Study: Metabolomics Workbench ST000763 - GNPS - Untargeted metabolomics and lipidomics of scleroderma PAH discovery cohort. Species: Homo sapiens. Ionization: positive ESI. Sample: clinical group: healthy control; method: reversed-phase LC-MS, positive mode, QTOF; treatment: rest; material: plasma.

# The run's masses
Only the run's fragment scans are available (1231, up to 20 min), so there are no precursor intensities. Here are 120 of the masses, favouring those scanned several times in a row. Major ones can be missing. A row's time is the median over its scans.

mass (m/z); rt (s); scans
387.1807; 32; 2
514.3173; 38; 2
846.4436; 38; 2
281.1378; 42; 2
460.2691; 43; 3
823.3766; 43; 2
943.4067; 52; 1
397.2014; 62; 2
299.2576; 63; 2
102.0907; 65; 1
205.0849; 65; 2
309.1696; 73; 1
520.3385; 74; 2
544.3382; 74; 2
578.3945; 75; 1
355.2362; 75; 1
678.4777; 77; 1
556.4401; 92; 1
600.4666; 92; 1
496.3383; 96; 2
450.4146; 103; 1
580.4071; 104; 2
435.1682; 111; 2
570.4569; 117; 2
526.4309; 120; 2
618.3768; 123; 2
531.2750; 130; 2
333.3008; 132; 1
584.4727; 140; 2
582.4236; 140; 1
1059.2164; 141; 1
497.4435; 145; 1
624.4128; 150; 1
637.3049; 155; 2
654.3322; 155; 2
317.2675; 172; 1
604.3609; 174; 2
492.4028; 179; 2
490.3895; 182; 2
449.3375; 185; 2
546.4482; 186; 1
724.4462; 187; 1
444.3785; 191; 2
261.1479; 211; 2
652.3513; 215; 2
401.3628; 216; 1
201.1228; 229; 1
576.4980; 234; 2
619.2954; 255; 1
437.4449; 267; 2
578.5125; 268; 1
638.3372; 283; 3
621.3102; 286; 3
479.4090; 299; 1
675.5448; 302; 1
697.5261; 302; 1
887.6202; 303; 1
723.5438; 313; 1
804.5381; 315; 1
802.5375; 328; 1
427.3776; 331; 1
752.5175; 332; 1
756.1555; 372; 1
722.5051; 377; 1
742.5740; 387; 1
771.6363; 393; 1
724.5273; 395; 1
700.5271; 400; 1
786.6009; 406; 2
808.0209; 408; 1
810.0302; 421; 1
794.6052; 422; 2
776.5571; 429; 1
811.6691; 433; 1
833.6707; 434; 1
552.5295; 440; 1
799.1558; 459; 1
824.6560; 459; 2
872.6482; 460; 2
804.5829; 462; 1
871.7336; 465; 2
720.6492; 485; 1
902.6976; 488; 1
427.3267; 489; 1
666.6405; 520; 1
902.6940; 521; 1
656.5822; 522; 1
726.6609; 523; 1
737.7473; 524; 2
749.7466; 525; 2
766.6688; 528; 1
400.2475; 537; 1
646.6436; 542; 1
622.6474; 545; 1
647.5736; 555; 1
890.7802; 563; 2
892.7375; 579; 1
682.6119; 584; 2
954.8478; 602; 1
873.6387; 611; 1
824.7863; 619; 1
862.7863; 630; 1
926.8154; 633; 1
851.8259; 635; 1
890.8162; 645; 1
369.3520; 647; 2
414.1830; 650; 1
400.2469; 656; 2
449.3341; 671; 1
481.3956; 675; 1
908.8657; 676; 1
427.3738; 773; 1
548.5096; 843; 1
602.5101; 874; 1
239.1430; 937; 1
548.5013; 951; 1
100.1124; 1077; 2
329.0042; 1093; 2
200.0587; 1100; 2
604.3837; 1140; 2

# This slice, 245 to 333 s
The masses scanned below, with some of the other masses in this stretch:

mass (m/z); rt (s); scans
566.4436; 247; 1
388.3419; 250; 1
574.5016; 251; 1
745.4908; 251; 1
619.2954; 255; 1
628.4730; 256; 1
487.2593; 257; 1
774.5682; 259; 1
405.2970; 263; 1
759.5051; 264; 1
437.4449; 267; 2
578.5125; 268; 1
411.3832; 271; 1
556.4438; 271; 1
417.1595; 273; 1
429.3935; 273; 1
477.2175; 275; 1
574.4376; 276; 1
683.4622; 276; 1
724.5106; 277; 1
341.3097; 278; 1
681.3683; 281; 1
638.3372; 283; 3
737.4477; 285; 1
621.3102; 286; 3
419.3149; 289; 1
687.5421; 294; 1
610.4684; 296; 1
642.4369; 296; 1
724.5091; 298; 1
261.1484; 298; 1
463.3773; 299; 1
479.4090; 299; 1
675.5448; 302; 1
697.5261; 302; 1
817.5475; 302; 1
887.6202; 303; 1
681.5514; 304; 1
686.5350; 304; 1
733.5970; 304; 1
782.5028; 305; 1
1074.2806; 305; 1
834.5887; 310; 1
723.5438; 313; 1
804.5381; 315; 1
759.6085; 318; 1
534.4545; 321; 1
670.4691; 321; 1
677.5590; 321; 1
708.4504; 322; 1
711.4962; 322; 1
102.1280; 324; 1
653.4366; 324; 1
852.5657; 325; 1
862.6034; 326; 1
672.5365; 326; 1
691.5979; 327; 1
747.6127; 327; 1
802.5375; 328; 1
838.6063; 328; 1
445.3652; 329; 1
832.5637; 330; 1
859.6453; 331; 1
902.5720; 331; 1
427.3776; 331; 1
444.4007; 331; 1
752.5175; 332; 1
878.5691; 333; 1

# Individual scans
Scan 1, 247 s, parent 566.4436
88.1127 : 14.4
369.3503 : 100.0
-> [M+NH4]+ of C33H56O6; a weak lead is cholesteryl galactoside, CC(C)CCCC(C)C1CCC2C3CC=C4CC(OC5OC(CO)C(O)C(O)C5O)CCC4(C)C3CCC12C or something close to it. Class: Steroids and steroid derivatives.

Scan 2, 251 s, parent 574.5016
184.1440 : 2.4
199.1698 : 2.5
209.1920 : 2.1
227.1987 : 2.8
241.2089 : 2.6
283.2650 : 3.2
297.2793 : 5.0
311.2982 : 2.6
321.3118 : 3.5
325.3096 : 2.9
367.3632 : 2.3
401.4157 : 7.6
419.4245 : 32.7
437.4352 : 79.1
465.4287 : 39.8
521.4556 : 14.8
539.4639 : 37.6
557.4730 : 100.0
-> Assigned ions: 539.4639 C33H63O5+, 521.4556 C33H61O4+, 465.4287 C30H57O3+, 437.4352 C29H57O2+. C33H68NO6+; most likely C33H64O6 as [M+NH4]+. No structure assigned. Class: Fatty Acyls.

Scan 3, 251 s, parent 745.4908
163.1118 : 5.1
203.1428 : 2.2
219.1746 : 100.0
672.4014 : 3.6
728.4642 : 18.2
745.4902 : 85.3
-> Fragments: 728.4642 C44H62N3O6+, 219.1746 C15H23O+, 163.1118 C11H15O+. [M+NH4]+ of C44H61N3O6; best candidate, uncertain: CC(C)(C)c1cc(Cn2c(=O)n(Cc3cc(C(C)(C)C)c(O)c(C(C)(C)C)c3)c(=O)n(Cc3cc(C(C)(C)C)c(O)c(C(C)(C)C)c3)c2=O)ccc1O. Class: Benzene and substituted derivatives.
Chance of each structure for C44H61N3O6 [M+NH4]+:
CC(C)(C)c1cc(Cn2c(=O)n(Cc3cc(C(C)(C)C)c(O)c(C(C)(C)C)c3)c(=O)n(Cc3cc(C(C)(C)C)c(O)c(C(C)(C)C)c3)c2=O)ccc1O, p=0.67
none of these, p=0.33

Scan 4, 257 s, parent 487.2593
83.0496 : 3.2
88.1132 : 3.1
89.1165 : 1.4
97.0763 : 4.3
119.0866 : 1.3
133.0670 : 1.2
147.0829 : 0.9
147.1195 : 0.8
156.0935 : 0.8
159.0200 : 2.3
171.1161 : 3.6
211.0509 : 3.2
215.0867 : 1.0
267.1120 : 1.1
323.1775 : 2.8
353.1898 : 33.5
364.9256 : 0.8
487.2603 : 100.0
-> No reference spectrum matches. No confident formula. Fragments with one fitting formula: 97.0763 C5H9N2+, 88.1132 C5H14N+, 83.0496 C5H7O+.

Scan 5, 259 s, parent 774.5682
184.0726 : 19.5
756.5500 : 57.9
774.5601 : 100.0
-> Probably PC 34:2;O, C42H80NO9P, as [M+H]+.

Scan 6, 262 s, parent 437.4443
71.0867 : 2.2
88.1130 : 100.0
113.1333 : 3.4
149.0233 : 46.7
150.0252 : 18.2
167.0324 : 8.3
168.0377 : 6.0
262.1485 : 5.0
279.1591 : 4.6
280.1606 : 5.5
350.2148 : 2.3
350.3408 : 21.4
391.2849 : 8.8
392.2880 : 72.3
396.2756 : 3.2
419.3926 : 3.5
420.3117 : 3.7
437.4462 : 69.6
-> Tentative composition C28H57N2O+. This scan alone may not settle the call.

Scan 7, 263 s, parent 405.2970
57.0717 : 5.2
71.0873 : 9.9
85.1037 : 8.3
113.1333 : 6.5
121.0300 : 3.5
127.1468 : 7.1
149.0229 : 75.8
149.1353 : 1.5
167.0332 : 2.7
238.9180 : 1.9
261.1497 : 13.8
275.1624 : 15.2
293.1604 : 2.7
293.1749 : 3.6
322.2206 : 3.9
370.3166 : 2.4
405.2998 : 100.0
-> C25H41O4+; most likely C25H40O4 as [M+H]+. No structure assigned. This scan alone may not settle the call.
Chance of each structure for C25H40O4 [M+H]+:
CC(C)CCCCCCOC(=O)c1ccccc1C(=O)OCCCCCC(C)C, p=0.12
2-O-(6-methylheptyl) 1-O-nonyl benzene-1,2-dicarboxylate, CCCCCCCCCOC(=O)c1ccccc1C(=O)OCCCCCC(C)C, p=0.09
2-heptadecoxycarbonylbenzoic acid, CCCCCCCCCCCCCCCCCOC(=O)c1ccccc1C(=O)O, p=0.03
2-O-nonyl 1-O-octyl benzene-1,2-dicarboxylate, CCCCCCCCCOC(=O)c1ccccc1C(=O)OCCCCCCCC, p=0.03
none of these, p=0.73

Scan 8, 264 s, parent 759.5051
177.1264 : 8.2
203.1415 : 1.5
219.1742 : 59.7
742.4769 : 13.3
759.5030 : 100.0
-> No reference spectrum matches. Ranked ion formulas (unconfirmed): C45H67N4O6+ 0.22. Mass differences fit NH3 to 742.4769.

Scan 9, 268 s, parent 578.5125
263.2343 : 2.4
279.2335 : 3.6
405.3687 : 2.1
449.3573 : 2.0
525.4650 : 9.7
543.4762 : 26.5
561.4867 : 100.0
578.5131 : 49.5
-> Assigned ions: 561.4867 C36H65O4+, 543.4762 C36H63O3+, 525.4650 C36H61O2+. C36H68NO4+; most likely C36H64O4 as [M+NH4]+. No structure assigned. Class: Fatty Acyls.

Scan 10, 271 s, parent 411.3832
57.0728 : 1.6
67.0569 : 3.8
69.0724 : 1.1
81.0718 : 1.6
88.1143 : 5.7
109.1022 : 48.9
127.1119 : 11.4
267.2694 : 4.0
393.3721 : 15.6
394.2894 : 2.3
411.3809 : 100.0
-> Tentative composition C26H51O3+. This scan alone may not settle the call.

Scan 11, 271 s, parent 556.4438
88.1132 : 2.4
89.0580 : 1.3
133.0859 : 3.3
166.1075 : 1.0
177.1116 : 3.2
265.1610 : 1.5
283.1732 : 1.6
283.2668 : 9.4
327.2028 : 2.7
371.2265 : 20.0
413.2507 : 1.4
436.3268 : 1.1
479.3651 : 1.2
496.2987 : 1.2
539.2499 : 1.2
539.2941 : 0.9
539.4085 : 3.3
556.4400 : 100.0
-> C28H62NO9+; most likely C28H58O9 as [M+NH4]+. No structure assigned. This scan alone may not settle the call.
Chance of each structure for C28H58O9 [M+NH4]+:
Octaethylene glycol monododecyl ether, CCCCCCCCCCCCOCCOCCOCCOCCOCCOCCOCCOCCO, p=0.44
CCCCCCCCCCC(C)OCCOCCOCCOCCOCCOCCOCCOCCO (in silico), p=0.03
none of these, p=0.53

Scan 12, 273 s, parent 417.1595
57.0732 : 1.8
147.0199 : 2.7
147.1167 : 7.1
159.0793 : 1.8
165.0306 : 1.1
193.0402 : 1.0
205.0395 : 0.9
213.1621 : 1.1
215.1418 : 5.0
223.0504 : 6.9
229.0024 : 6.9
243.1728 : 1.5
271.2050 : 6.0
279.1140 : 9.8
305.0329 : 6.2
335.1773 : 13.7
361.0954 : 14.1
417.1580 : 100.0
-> C19H31O6P2+; most likely C19H30O6P2 as [M+H]+. No structure assigned.
Chance of each structure for C19H30O6P2 [M+H]+:
CC(C)(C)c1ccc(OP2OCC3(COP(O)OC3)CO2)c(C(C)(C)C)c1, p=0.49
none of these, p=0.51

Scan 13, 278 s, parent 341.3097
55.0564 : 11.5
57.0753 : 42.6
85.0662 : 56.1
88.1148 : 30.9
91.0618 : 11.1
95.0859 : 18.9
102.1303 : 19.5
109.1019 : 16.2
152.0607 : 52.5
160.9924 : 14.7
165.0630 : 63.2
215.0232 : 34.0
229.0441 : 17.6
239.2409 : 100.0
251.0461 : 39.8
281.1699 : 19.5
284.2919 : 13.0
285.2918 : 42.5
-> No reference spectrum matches. No confident formula. Fragments with one fitting formula: 109.1019 C8H13+, 95.0859 C7H11+.

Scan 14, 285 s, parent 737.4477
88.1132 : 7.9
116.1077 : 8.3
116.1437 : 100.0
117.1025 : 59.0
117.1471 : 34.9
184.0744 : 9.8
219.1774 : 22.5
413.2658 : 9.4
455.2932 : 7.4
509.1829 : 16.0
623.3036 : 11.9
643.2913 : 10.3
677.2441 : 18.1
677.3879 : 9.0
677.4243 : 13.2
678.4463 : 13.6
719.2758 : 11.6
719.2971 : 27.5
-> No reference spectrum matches. No confident formula. Mass differences fit C2H4O2 to 677.4243. Fragments with one fitting formula: 117.1025 C5H13N2O+, 116.1437 C7H18N+, 116.1077 C6H14NO+, 88.1132 C5H14N+.

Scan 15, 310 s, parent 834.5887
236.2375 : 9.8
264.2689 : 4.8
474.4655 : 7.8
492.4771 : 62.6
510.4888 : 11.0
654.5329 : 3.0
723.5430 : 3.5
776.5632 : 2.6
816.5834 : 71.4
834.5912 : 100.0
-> Tentatively the lipid Hex2Cer 32:1;O2 (C44H83NO13, [M+H]+).

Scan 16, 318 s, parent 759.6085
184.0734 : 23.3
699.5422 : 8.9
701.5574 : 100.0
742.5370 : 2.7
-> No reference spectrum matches. Ranked ion formulas (unconfirmed): C42H83N2O9+ 0.17.

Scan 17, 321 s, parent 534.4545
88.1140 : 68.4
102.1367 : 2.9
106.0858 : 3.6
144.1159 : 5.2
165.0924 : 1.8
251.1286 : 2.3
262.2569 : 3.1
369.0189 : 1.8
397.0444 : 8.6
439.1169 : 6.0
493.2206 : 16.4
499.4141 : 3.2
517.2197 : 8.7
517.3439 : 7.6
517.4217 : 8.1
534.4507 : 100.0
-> Tentative composition C33H60NO4+. This scan alone may not settle the call.

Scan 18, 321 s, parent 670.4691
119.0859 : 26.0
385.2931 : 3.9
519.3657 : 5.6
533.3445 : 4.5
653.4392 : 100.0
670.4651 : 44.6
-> C40H64NO7+; most likely C40H60O7 as [M+NH4]+. No structure assigned.

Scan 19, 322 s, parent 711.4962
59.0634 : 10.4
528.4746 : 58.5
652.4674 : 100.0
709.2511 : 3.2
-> Tentative composition C42H67N2O7+. This ion alone may not settle the call.

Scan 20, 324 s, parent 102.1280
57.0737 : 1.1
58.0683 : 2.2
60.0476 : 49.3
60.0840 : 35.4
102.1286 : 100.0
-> Tentative composition C6H16N+.

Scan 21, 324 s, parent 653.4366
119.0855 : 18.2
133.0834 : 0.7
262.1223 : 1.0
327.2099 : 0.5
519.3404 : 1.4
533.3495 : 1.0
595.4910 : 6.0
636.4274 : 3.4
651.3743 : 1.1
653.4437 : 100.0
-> Tentative composition C40H61O7+. This ion alone may not settle the call.

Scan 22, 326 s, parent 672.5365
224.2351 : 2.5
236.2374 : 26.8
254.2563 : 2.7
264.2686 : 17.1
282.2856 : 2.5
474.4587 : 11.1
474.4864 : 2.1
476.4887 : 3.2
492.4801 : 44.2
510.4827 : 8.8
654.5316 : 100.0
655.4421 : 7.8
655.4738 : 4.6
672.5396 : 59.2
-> Fragments: 654.5316 C38H72NO7+, 492.4801 C32H62NO2+, 264.2686 C18H34N+, 236.2374 C16H30N+. Probably HexCer 32:1;O2, C38H73NO8, as [M+H]+.

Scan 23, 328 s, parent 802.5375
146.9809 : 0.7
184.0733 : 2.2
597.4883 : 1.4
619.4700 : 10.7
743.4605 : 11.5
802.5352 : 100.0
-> Probably PC 36:5, C44H78NO8P, as [M+Na]+.

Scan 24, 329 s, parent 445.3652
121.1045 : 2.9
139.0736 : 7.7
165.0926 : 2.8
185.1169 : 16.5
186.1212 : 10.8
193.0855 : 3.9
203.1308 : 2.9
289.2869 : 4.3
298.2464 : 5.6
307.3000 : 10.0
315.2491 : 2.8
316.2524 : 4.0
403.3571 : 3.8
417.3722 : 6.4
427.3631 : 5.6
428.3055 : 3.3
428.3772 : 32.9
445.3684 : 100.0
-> Tentative composition C29H49O3+. This scan alone may not settle the call.

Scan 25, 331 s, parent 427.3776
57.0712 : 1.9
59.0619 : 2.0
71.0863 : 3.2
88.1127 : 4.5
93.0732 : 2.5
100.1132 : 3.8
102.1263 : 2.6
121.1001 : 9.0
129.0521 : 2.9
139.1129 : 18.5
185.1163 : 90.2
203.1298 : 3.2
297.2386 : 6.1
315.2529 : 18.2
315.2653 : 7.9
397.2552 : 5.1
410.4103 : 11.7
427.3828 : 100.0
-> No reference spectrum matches. Ranked ion formulas (unconfirmed): C26H51O4+ 0.68. If right, neutral C26H50O4, [M+H]+. Fragments with one fitting formula: 139.1129 C9H15O+.

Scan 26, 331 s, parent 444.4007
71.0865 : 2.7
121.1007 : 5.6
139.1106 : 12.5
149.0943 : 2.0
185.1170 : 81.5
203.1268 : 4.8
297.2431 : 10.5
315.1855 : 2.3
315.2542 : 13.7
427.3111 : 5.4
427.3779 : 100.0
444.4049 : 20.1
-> Tentative composition C26H54NO4+. This scan alone may not settle the call.
Chance of each structure for C26H50O4 [M+NH4]+:
Dioctyl sebacate, CCCCCCCCOC(=O)CCCCCCCCC(=O)OCCCCCCCC, p=0.19
bis(6-methylheptyl) decanedioate, CC(C)CCCCCOC(=O)CCCCCCCCC(=O)OCCCCCC(C)C, p=0.04
none of these, p=0.77

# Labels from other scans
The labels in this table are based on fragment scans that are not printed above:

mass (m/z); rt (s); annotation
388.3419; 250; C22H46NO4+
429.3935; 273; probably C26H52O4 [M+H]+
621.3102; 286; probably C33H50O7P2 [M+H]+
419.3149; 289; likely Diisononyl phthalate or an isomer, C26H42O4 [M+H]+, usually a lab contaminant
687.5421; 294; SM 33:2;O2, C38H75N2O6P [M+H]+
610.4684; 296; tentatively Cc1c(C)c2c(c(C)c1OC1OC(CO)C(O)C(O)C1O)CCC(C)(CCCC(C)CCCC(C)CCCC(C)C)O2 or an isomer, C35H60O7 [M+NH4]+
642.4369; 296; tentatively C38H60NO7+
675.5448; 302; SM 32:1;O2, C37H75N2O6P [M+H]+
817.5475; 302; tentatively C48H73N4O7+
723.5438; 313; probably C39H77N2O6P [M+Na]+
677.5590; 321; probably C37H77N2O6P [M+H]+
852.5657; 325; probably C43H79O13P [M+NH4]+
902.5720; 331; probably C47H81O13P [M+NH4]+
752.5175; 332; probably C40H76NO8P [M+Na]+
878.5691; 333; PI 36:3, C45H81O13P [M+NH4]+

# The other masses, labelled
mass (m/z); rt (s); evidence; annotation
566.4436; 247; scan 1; tentatively cholesteryl galactoside or an isomer, C33H56O6 [M+NH4]+
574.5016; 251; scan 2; probably C33H64O6 [M+NH4]+
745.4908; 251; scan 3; tentatively CC(C)(C)c1cc(Cn2c(=O)n(Cc3cc(C(C)(C)C)c(O)c(C(C)(C)C)c3)c(=O)n(Cc3cc(C(C)(C)C)c(O)c(C(C)(C)C)c3)c2=O)ccc1O, C44H61N3O6 [M+NH4]+, usually a lab contaminant
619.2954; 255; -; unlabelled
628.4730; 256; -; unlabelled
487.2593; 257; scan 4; unlabelled
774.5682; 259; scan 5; likely PC 34:2;O, C42H80NO9P [M+H]+
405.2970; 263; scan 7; probably C25H40O4 [M+H]+
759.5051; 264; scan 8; unlabelled
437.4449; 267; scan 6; tentatively C28H57N2O+
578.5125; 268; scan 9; probably C36H64O4 [M+NH4]+
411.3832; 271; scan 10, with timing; probably [M+H-H2O]+ of the molecule that gives 429.3935 (C26H52O4)
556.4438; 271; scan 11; probably C28H58O9 [M+NH4]+
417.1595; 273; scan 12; probably C19H30O6P2 [M+H]+
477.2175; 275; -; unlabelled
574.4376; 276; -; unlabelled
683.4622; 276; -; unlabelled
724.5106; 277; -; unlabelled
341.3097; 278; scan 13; unlabelled
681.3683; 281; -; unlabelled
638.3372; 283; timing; probably [M+NH4]+ of the molecule that gives 621.3102 (C33H50O7P2)
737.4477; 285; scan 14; unlabelled
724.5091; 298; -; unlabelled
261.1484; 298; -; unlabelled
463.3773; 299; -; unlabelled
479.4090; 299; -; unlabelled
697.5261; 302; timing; probably [M+Na]+ of the molecule that gives 675.5448 (SM 32:1;O2)
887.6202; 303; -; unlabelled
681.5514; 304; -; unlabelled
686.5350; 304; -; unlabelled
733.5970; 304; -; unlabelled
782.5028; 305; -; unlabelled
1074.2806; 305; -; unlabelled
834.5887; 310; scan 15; tentatively Hex2Cer 32:1;O2, C44H83NO13 [M+H]+
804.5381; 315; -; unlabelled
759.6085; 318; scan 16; unlabelled
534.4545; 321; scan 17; tentatively C33H60NO4+
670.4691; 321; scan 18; probably C40H60O7 [M+NH4]+
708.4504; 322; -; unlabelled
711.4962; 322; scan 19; tentatively C42H67N2O7+
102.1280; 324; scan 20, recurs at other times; tentatively C6H16N+ (perhaps background, or a peak's tail)
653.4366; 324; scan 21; tentatively C40H61O7+
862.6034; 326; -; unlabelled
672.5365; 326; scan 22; likely HexCer 32:1;O2, C38H73NO8 [M+H]+
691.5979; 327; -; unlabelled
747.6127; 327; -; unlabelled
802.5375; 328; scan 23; likely PC 36:5, C44H78NO8P [M+Na]+
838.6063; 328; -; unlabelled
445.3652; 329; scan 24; tentatively C29H49O3+
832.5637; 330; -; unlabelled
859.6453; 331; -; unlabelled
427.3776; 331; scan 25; unlabelled
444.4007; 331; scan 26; tentatively C26H54NO4+

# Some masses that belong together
- At 273 s, 2 masses probably come from one molecule, C26H52O4: 429.3935 [M+H]+ and 411.3832 [M+H-H2O]+.
- At 286 s, 2 masses probably come from one molecule, C33H50O7P2: 621.3102 [M+H]+ and 638.3372 [M+NH4]+.
- At 302 s, 2 masses probably come from one molecule, SM 32:1;O2 (C37H75N2O6P): 675.5448 [M+H]+ and 697.5261 [M+Na]+.